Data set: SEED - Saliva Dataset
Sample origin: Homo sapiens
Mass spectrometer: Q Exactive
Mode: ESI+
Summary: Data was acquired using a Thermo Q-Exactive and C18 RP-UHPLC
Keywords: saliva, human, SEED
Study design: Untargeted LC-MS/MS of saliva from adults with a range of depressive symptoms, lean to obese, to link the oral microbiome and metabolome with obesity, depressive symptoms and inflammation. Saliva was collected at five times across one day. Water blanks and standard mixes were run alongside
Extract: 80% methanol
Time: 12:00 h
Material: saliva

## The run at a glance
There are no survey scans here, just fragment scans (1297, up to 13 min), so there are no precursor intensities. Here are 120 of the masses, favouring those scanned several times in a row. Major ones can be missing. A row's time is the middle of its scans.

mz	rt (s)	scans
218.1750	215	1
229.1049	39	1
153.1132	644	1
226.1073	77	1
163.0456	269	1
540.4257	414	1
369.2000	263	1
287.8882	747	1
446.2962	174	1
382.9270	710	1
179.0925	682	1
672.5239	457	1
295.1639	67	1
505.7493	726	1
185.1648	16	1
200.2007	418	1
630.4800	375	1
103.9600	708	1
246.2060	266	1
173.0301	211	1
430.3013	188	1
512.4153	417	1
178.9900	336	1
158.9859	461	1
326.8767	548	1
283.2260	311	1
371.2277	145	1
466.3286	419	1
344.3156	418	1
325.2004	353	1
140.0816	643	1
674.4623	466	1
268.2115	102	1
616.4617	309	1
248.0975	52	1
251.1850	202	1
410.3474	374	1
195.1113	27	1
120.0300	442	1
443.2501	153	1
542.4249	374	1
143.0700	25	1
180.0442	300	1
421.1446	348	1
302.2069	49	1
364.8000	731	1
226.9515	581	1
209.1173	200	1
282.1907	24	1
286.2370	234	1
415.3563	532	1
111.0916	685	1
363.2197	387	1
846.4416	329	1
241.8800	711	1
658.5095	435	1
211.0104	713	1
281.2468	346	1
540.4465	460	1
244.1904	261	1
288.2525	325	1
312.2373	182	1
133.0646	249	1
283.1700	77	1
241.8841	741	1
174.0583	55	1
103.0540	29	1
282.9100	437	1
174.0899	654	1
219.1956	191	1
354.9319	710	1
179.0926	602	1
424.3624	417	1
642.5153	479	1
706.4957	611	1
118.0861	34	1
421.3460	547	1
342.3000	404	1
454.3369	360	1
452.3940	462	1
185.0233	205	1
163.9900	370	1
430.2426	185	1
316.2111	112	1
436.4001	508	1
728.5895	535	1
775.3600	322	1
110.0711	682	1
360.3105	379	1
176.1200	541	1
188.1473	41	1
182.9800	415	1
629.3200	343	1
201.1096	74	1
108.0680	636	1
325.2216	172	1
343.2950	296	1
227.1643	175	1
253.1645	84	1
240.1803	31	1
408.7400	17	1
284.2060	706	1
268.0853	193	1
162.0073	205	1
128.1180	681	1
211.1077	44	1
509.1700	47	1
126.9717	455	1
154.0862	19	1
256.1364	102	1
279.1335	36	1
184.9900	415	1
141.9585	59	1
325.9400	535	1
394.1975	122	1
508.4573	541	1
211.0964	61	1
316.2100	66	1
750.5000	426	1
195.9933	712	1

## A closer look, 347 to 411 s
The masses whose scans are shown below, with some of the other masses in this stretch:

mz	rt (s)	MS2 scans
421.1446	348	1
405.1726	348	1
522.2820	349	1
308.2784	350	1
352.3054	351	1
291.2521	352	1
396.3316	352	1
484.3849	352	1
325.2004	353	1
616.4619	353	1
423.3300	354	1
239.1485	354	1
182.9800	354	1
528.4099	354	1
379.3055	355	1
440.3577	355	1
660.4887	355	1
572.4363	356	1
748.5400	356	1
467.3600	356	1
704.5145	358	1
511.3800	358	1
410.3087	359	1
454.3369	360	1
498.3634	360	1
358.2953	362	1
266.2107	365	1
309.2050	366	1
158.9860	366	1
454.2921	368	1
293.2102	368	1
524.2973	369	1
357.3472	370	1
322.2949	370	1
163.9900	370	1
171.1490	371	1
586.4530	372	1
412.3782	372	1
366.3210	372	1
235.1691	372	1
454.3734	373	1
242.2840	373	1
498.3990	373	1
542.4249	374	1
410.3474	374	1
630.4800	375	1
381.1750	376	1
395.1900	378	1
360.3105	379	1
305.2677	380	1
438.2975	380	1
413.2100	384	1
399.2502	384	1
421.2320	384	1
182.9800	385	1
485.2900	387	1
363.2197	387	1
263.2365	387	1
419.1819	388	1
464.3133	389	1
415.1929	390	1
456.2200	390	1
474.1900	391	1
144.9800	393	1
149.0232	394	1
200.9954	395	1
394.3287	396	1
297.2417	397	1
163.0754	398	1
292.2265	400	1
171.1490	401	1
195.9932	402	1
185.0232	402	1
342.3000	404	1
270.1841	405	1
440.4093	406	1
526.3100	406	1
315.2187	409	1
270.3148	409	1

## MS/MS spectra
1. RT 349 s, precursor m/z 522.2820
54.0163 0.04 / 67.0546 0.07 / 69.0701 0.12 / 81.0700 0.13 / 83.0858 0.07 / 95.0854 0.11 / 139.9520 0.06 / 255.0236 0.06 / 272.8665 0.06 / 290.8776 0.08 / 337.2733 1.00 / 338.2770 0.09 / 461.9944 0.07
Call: Ion formula C24H45NO9P+; adduct and structure open.

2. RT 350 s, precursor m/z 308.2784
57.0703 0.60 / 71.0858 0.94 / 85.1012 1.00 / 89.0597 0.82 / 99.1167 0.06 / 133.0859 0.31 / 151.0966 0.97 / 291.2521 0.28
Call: Fragment formulas: 151.0966 C6H15O4+, 85.1012 C6H13+, 71.0858 C5H11+, 57.0703 C4H9+. Ion C16H38NO4+, likely [M+NH4]+ of C16H34O4; structure open. Class: Organooxygen compounds.
Ranked candidates for C16H34O4 [M+NH4]+: 0.49 2-[2-(2-decoxyethoxy)ethoxy]ethanol, CCCCCCCCCCOCCOCCOCCO; 0.14 2-[2-[2-(8-methylnonoxy)ethoxy]ethoxy]ethanol, CC(C)CCCCCCCOCCOCCOCCO; 0.06 2-[2-[2-(3-methylnonoxy)ethoxy]ethoxy]ethanol, CCCCCCC(C)CCOCCOCCOCCO; 0.04 2-[2-[2-(7-methylnonoxy)ethoxy]ethoxy]ethanol, CCC(C)CCCCCCOCCOCCOCCO; 0.27 none of these

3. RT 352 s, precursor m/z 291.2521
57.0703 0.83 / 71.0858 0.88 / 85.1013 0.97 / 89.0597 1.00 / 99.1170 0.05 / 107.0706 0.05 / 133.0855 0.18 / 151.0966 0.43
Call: Appears at about the same time as scan 2, and the two masses fit one molecule, C16H34O4, as [M+NH4]+ there and [M+H]+ here. That would make the ion C16H35O4+.

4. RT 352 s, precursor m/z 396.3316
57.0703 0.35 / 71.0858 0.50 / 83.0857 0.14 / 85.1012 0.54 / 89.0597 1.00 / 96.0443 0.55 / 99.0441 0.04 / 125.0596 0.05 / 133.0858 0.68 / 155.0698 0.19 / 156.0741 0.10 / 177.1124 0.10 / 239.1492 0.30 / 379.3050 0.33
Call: Ion formula C20H46NO6+; adduct and structure open. Class: Organooxygen compounds.

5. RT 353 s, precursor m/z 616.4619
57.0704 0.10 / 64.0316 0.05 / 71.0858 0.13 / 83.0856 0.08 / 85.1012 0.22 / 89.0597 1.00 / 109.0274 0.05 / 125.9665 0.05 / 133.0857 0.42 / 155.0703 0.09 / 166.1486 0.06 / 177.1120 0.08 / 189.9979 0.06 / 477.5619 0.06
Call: Fragments: 133.0857 C6H13O3+, 89.0597 C4H9O2+, 85.1012 C6H13+, 71.0858 C5H11+. Ion C30H66NO11+, likely [M+NH4]+ of C30H62O11; structure open. Class: Organooxygen compounds.
Ranked candidates for C30H62O11 [M+NH4]+: 0.48 CCCCCCCCCCOCCOCCOCCOCCOCCOCCOCCOCCOCCOCCO; 0.03 CC(C)CCCCCCCOCCOCCOCCOCCOCCOCCOCCOCCOCCOCCO (in silico); 0.49 none of these

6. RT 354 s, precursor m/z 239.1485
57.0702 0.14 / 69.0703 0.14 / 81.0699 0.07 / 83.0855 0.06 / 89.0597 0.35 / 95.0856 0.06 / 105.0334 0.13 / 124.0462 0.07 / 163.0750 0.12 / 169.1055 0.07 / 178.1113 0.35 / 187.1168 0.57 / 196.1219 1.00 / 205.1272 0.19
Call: Assigned product ions: 105.0334 C7H5O+, 89.0597 C4H9O2+, 83.0855 C6H11+, 81.0699 C6H9+, 69.0703 C5H9+, 57.0702 C4H9+. Best ion formula, uncertain: C10H23O6+. Much of the strong signal is not assigned to this ion.

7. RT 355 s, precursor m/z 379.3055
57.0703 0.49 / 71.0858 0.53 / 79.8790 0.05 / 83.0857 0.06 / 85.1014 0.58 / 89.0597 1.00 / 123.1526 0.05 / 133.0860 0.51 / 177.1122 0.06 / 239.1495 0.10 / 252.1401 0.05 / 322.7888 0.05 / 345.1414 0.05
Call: [M+H]+ of C20H42O6; a weak lead is 2-[2-[2-[2-(2-decoxyethoxy)ethoxy]ethoxy]ethoxy]ethanol, CCCCCCCCCCOCCOCCOCCOCCOCCO or something close to it. Class: Organooxygen compounds.

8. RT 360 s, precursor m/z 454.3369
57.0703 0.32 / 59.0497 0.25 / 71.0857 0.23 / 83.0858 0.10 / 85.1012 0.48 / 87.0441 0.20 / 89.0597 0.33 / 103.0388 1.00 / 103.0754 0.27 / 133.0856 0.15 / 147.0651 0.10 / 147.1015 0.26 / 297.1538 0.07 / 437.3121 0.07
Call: Peaks explained: 103.0388 C4H7O3+, 89.0597 C4H9O2+, 85.1012 C6H13+, 57.0703 C4H9+. Ion C22H48NO8+, likely [M+NH4]+ of C22H44O8; structure open. Class: Carboxylic acids and derivatives.
Ranked candidates for C22H44O8 [M+NH4]+: 0.24 CCCCCCCCCCOCCOCCOCCOCCOCCOCC(=O)O; 0.76 none of these

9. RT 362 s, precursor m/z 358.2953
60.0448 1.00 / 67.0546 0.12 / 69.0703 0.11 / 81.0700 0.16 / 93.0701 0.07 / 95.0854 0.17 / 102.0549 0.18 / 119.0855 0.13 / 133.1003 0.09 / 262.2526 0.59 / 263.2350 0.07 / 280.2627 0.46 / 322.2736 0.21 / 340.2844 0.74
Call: Ion formula C20H40NO4+; adduct and structure open.

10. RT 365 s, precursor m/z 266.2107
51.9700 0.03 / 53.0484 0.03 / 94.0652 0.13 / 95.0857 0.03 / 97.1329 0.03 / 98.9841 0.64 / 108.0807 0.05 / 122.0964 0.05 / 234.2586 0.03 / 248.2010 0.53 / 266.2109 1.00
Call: Precursor loses H2O to 248.2010. Best ion formula, uncertain: C16H28NO2+.
Ranked candidates for C16H27NO2 [M+H]+: 0.47 12-(2H-pyrrol-5-yl)dodecanoic acid, O=C(O)CCCCCCCCCCCC1=NCC=C1; 0.53 none of these

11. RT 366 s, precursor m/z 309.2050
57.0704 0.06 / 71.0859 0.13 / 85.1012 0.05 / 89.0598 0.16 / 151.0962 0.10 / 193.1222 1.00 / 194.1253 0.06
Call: Ion formula C18H29O4+; adduct and structure open.

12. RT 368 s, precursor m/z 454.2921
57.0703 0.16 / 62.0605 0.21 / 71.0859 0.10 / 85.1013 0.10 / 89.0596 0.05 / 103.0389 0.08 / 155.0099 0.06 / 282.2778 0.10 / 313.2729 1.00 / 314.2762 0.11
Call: Assigned product ions: 313.2729 C19H37O3+, 85.1013 C6H13+, 62.0605 C2H8NO+, 57.0703 C4H9+. Lipid: LPE 16:0 (C21H44NO7P, [M+H]+).

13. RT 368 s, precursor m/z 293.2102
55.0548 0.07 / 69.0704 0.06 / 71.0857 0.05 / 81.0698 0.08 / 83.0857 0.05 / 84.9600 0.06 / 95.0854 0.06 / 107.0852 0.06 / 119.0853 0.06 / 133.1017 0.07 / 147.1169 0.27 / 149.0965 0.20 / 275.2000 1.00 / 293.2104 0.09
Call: Assigned product ions: 275.2000 C18H27O2+, 149.0965 C10H13O+, 147.1169 C11H15+. Ion formula C18H29O3+; adduct and structure open.

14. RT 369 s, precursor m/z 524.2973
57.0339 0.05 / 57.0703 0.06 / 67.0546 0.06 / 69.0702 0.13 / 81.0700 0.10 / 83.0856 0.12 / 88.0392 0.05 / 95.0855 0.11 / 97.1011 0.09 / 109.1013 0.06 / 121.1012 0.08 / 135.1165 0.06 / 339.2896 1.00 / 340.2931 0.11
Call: Assigned ions: 339.2896 C21H39O3+, 69.0702 C5H9+. Ion formula C24H47NO9P+; adduct and structure open.

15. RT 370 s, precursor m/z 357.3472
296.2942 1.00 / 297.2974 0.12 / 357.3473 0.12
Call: Ion C21H45N2O2+, likely [M+H]+ of C21H44N2O2; structure open.
Ranked candidates for C21H44N2O2 [M+H]+: 0.48 3-(hexadecanoylamino)-N,N-dimethylpropan-1-amine oxide, CCCCCCCCCCCCCCCC(=O)NCCC[N+](C)(C)[O-]; 0.52 none of these

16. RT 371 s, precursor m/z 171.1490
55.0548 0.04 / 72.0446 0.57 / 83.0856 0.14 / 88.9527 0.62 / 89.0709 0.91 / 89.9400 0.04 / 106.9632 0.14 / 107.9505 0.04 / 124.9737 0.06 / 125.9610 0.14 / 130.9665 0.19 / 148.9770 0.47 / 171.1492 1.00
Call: Fragment formulas: 89.0709 C3H9N2O+, 72.0446 C3H6NO+. Ion formula C9H19N2O+; adduct and structure open.
Ranked candidates for C9H18N2O [M+H]+: 0.37 3-Cyclohexyl-1,1-dimethylurea, CN(C)C(=O)NC1CCCCC1; 0.63 none of these

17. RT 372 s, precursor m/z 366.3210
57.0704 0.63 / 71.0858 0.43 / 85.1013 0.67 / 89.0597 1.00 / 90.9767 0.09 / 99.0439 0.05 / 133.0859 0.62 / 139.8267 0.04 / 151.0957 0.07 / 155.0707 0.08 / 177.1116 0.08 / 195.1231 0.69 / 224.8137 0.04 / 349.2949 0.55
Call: Fragments: 195.1231 C8H19O5+, 85.1013 C6H13+. Ion C19H44NO5+, likely [M+NH4]+ of C19H40O5; structure open. Class: Organooxygen compounds.
Ranked candidates for C19H40O5 [M+NH4]+: 0.50 2-[2-[2-(2-undecoxyethoxy)ethoxy]ethoxy]ethanol, CCCCCCCCCCCOCCOCCOCCOCCO; 0.04 2-[2-[2-[2-(9-methyldecoxy)ethoxy]ethoxy]ethoxy]ethanol, CC(C)CCCCCCCCOCCOCCOCCOCCO; 0.46 none of these

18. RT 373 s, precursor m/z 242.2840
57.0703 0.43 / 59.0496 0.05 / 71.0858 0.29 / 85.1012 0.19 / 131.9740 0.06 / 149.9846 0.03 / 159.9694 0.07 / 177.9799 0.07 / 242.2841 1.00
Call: Assigned product ions: 85.1012 C6H13+, 71.0858 C5H11+, 57.0703 C4H9+. Ion formula C16H36N+; adduct and structure open.

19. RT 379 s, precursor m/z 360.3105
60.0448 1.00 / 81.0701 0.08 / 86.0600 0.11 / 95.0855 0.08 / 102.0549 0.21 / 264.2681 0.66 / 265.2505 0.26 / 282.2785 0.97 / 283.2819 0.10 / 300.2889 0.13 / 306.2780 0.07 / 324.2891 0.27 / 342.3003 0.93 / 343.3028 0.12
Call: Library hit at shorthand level: Cer 20:0;O3 | C20H41NO4 | [M+H]+.

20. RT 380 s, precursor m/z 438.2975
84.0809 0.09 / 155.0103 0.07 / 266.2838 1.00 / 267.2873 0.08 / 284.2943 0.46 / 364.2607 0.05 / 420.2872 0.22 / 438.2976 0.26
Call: Assigned ions: 284.2943 C18H38NO+, 266.2838 C18H36N+. C21H44NO6P, seen as [M+H]+: LPE O-16:1. Class: ether lysophosphatidylethanolamine.

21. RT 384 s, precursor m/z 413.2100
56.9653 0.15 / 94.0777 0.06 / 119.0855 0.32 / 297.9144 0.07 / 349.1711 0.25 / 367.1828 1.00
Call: By mass alone: 119.0855 C9H11+. Formula candidates: C20H33N2O5S+ 0.28. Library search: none.

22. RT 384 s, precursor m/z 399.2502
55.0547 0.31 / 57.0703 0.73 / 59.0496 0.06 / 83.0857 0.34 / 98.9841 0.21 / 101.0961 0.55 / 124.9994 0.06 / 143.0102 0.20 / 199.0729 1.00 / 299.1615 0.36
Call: C18H39O7P, seen as [M+H]+; assigned to Tri(butoxyethyl)phosphate, CCCCOCCOP(=O)(OCCOCCCC)OCCOCCCC.
Ranked candidates for C18H39O7P [M+H]+: 0.97 Tri(butoxyethyl)phosphate, CCCCOCCOP(=O)(OCCOCCCC)OCCOCCCC; 0.03 none of these

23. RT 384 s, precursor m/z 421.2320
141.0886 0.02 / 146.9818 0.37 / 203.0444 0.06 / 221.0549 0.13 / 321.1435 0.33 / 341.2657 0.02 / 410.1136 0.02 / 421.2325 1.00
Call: Comes out with scan 22, and the two masses fit one molecule, C18H39O7P, as [M+H]+ there and [M+Na]+ here. So this ion is probably C18H39NaO7P+.
Ranked candidates for C18H39O7P [M+Na]+: 0.17 Tri(butoxyethyl)phosphate, CCCCOCCOP(=O)(OCCOCCCC)OCCOCCCC; 0.83 none of these

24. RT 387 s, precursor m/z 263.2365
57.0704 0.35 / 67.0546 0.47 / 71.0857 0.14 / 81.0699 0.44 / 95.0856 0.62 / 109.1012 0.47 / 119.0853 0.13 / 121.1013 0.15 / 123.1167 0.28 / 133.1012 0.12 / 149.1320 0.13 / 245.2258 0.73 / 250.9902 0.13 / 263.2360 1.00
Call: Precursor loses H2O to 245.2258. Fragments: 245.2258 C18H29+, 95.0856 C7H11+. Ion formula C18H31O+; adduct and structure open.

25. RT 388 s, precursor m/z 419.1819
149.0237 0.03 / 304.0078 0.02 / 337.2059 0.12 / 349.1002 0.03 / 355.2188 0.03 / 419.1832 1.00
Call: Best ion formula, uncertain: C24H28NaO5+. This ion alone may not settle the call.

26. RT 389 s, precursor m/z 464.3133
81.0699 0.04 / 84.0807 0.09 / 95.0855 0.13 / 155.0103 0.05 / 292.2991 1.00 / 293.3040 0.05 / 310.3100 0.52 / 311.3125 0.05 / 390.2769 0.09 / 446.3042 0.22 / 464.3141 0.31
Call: Assigned product ions: 446.3042 C23H45NO5P+, 310.3100 C20H40NO+, 292.2991 C20H38N+, 95.0855 C7H11+. Ion C23H47NO6P+, likely [M+H]+ of C23H46NO6P; structure open. Class: Glycerophospholipids.
Ranked candidates for C23H46NO6P [M+H]+: 0.13 CCCCCC=CCC=CCCCCCCCCNCCOP(=O)(O)OCC(O)CO (in silico); 0.87 none of these

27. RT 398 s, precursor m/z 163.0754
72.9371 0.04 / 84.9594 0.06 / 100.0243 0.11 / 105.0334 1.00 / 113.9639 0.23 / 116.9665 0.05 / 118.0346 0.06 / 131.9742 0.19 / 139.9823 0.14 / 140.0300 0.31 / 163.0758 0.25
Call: Ion formula C10H11O2+; adduct and structure open.
Ranked candidates: 0.05 3-hydroxypropyl benzoate, O=C(OCCCO)c1ccccc1 as [M+H-H2O]+; 0.05 Benzoylacetone, CC(=O)CC(=O)c1ccccc1 as [M+H]+; 0.04 Allyl benzoate, C=CCOC(=O)c1ccccc1 as [M+H]+; 0.86 none of these

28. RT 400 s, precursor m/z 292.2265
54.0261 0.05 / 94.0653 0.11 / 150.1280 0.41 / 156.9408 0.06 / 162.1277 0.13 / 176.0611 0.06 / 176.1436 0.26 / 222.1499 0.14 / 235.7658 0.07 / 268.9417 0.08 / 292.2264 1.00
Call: Fragments: 176.1436 C12H18N+, 162.1277 C11H16N+, 150.1280 C10H16N+, 94.0653 C6H8N+. Ion formula C18H30NO2+; adduct and structure open.
Ranked candidates for C18H29NO2 [M+H]+: 0.09 CCCC(=O)OC1C2=CCN3CCCC3C2CCC1(C)C; 0.05 7-(4-butylanilino)-2-methylheptanoic acid, CCCCc1ccc(NCCCCCC(C)C(=O)O)cc1; 0.04 CCC1OCCC1Cn1c(C)cc2c1CC(C)(C)CC2O; 0.82 none of these

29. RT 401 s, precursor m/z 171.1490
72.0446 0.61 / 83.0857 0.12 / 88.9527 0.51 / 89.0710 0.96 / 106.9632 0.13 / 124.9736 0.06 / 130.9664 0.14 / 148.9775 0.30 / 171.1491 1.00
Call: Ion formula C9H19N2O+; adduct and structure open.
Ranked candidates for C9H18N2O [M+H]+: 0.37 3-Cyclohexyl-1,1-dimethylurea, CN(C)C(=O)NC1CCCCC1; 0.63 none of these

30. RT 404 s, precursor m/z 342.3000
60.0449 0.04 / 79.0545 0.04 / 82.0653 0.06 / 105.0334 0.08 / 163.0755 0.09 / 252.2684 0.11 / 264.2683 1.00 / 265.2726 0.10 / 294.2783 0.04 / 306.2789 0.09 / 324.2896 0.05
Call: Characteristic ions: 264.2683 d18:1 sphingoid base. C20H39NO3, [M+H]+: Cer 18:1;O2/2:0 or an isomer (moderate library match). Belongs to ceramide.

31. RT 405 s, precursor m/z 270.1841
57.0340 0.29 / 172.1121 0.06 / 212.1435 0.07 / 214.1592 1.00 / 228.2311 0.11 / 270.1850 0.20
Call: Ion C18H24NO+, likely [M+H]+ of C18H23NO; structure open.

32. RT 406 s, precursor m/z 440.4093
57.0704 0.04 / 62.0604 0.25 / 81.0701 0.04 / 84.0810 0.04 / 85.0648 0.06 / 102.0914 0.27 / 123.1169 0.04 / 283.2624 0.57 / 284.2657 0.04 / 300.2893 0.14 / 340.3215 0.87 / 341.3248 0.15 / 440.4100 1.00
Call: Fragments: 340.3215 C21H42NO2+, 300.2893 C18H38NO2+, 283.2624 C18H35O2+, 102.0914 C5H12NO+, 85.0648 C5H9O+, 62.0604 C2H8NO+. Ion C27H54NO3+, likely [M+H]+ of C27H53NO3; structure open. Class: Fatty Acyls.
Ranked candidates for C27H53NO3 [M+H]+: 0.20 CCCCCCCCCCCCCCCC(=O)OCCN1C(C)(C)CC(O)CC1(C)C (in silico); 0.80 none of these

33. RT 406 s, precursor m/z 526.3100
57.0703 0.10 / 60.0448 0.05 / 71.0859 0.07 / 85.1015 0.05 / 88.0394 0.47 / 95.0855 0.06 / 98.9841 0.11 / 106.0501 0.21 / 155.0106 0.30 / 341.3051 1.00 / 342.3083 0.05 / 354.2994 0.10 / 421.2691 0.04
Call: Peaks explained: 341.3051 C21H41O3+, 155.0106 C3H8O5P+, 106.0501 C3H8NO3+, 88.0394 C3H6NO2+. Tentatively the lipid LPS 18:0 (C24H48NO9P, [M+H]+).

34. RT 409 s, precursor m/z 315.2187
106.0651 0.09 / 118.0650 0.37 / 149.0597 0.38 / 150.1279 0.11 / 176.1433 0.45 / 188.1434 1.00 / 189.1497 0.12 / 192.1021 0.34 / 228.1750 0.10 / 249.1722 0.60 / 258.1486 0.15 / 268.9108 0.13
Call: By mass alone: 150.1279 C10H16N+, 118.0650 C8H8N+, 106.0651 C7H8N+. Formula: undetermined. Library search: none.

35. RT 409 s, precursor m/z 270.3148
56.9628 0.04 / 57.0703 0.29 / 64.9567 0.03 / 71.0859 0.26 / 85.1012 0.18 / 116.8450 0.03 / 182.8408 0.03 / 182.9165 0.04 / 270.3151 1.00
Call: Ion formula C18H40N+; adduct and structure open.

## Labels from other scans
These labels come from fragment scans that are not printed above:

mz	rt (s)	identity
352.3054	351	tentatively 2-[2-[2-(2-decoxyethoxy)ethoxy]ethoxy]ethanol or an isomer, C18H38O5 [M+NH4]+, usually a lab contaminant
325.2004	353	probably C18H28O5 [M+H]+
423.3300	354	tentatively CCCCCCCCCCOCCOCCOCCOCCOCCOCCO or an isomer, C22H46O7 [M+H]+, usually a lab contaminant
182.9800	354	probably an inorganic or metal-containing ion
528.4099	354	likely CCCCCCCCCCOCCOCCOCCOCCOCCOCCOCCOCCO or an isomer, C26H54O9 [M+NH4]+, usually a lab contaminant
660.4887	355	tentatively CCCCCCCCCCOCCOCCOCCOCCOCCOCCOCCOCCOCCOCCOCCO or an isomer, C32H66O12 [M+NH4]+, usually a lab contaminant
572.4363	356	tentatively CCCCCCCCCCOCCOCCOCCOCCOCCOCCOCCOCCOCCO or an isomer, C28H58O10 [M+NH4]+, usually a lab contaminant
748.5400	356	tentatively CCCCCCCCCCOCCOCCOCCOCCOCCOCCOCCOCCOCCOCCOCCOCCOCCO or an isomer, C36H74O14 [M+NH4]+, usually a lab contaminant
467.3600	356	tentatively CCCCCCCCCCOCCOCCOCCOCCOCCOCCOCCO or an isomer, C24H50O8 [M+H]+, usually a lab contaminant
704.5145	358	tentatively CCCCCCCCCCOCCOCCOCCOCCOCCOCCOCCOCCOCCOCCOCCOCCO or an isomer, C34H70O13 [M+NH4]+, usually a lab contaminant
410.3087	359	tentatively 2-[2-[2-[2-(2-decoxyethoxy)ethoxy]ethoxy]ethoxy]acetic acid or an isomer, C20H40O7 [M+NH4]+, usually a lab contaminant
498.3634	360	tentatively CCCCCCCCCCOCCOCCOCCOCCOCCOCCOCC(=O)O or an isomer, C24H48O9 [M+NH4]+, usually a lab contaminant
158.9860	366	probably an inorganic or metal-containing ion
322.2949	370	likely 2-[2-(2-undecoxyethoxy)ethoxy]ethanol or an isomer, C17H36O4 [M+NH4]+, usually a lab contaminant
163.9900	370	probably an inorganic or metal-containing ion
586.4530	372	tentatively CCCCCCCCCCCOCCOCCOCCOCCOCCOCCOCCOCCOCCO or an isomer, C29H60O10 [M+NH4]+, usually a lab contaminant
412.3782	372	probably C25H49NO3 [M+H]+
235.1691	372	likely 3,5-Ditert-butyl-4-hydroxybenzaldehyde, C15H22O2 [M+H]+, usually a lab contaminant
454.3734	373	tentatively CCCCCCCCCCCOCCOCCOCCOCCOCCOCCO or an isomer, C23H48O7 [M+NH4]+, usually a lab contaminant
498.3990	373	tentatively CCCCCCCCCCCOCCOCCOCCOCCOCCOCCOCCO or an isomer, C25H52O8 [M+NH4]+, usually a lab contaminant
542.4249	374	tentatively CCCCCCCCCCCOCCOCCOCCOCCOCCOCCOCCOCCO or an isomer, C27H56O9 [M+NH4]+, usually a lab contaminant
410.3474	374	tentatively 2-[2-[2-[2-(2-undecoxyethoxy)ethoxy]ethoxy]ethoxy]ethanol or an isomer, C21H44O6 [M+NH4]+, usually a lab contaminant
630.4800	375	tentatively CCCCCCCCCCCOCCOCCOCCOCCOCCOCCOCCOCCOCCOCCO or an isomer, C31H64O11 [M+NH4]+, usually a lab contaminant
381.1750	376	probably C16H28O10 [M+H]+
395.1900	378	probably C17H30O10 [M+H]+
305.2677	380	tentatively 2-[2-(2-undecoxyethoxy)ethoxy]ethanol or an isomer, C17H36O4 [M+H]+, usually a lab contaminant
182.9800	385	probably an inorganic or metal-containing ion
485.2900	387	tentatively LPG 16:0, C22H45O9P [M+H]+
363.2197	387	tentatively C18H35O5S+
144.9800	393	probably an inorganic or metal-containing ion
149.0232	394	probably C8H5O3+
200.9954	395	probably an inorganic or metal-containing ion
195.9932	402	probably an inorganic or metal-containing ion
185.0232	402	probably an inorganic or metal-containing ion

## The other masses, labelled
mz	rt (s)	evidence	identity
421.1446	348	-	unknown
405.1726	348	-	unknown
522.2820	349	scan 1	C24H45NO9P+
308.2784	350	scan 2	probably C16H34O4 [M+NH4]+, in a PEG-type series, so probably a contaminant
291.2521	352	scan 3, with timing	probably [M+H]+ of the molecule that gives 308.2784 (C16H34O4), in a PEG-type series, so probably a contaminant
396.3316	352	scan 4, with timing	probably [M+NH4]+ of the molecule that gives 379.3055 (C20H42O6), usually a lab contaminant
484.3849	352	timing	probably [M+NH4]+ of the molecule that gives 467.3600 (tentatively CCCCCCCCCCOCCOCCOCCOCCOCCOCCOCCO or an isomer), usually a lab contaminant
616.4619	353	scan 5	probably C30H62O11 [M+NH4]+, in a PEG-type series, so probably a contaminant
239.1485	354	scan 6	tentatively C10H23O6+ (the spectrum may be mixed)
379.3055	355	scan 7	tentatively 2-[2-[2-[2-(2-decoxyethoxy)ethoxy]ethoxy]ethoxy]ethanol or an isomer, C20H42O6 [M+H]+, usually a lab contaminant
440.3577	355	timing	probably [M+NH4]+ of the molecule that gives 423.3300 (tentatively CCCCCCCCCCOCCOCCOCCOCCOCCOCCO or an isomer), usually a lab contaminant
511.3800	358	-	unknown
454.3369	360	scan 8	probably C22H44O8 [M+NH4]+
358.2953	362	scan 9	C20H40NO4+
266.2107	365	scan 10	tentatively C16H28NO2+
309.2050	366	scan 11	C18H29O4+
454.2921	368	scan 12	LPE 16:0, C21H44NO7P [M+H]+
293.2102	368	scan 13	C18H29O3+
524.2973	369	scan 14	C24H47NO9P+
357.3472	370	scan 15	probably C21H44N2O2 [M+H]+
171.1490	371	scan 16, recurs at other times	C9H19N2O+ (perhaps background, or a peak's tail)
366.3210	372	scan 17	probably C19H40O5 [M+NH4]+, in a PEG-type series, so probably a contaminant
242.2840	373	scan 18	C16H36N+
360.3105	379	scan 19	putatively Cer 20:0;O3, C20H41NO4 [M+H]+
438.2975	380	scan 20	putatively LPE O-16:1, C21H44NO6P [M+H]+
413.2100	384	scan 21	unknown
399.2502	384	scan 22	Tri(butoxyethyl)phosphate, C18H39O7P [M+H]+, usually a lab contaminant
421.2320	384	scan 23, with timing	probably [M+Na]+ of the molecule that gives 399.2502 (Tri(butoxyethyl)phosphate), usually a lab contaminant
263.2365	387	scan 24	C18H31O+
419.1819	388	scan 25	tentatively C24H28NaO5+
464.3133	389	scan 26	probably C23H46NO6P [M+H]+
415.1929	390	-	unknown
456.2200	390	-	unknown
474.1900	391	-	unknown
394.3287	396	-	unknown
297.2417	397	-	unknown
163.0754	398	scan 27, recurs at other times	C10H11O2+ (perhaps background, or a peak's tail)
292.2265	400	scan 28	C18H30NO2+
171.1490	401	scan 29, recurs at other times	C9H19N2O+ (perhaps background, or a peak's tail)
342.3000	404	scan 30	tentatively Cer 18:1;O2/2:0 or an isomer, C20H39NO3 [M+H]+
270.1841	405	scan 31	probably C18H23NO [M+H]+
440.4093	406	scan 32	probably C27H53NO3 [M+H]+
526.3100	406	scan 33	tentatively LPS 18:0, C24H48NO9P [M+H]+
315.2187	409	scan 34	unknown
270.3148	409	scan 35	C18H40N+

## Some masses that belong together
- At 350 s, 2 masses probably come from one molecule, C16H34O4, in a PEG-type series, so probably a contaminant: 308.2784 [M+NH4]+ and 291.2521 [M+H]+.
- At 354 s, 2 masses probably come from one molecule, tentatively CCCCCCCCCCOCCOCCOCCOCCOCCOCCO or an isomer (C22H46O7), usually a lab contaminant: 423.3300 [M+H]+ and 440.3577 [M+NH4]+.
- At 355 s, 2 masses probably come from one molecule, tentatively 2-[2-[2-[2-(2-decoxyethoxy)ethoxy]ethoxy]ethoxy]ethanol or an isomer (C20H42O6), usually a lab contaminant: 379.3055 [M+H]+ and 396.3316 [M+NH4]+.
- At 356 s, 2 masses probably come from one molecule, tentatively CCCCCCCCCCOCCOCCOCCOCCOCCOCCOCCO or an isomer (C24H50O8), usually a lab contaminant: 467.3600 [M+H]+ and 484.3849 [M+NH4]+.
- At 384 s, 2 masses probably come from one molecule, Tri(butoxyethyl)phosphate (C18H39O7P), usually a lab contaminant: 399.2502 [M+H]+ and 421.2320 [M+Na]+.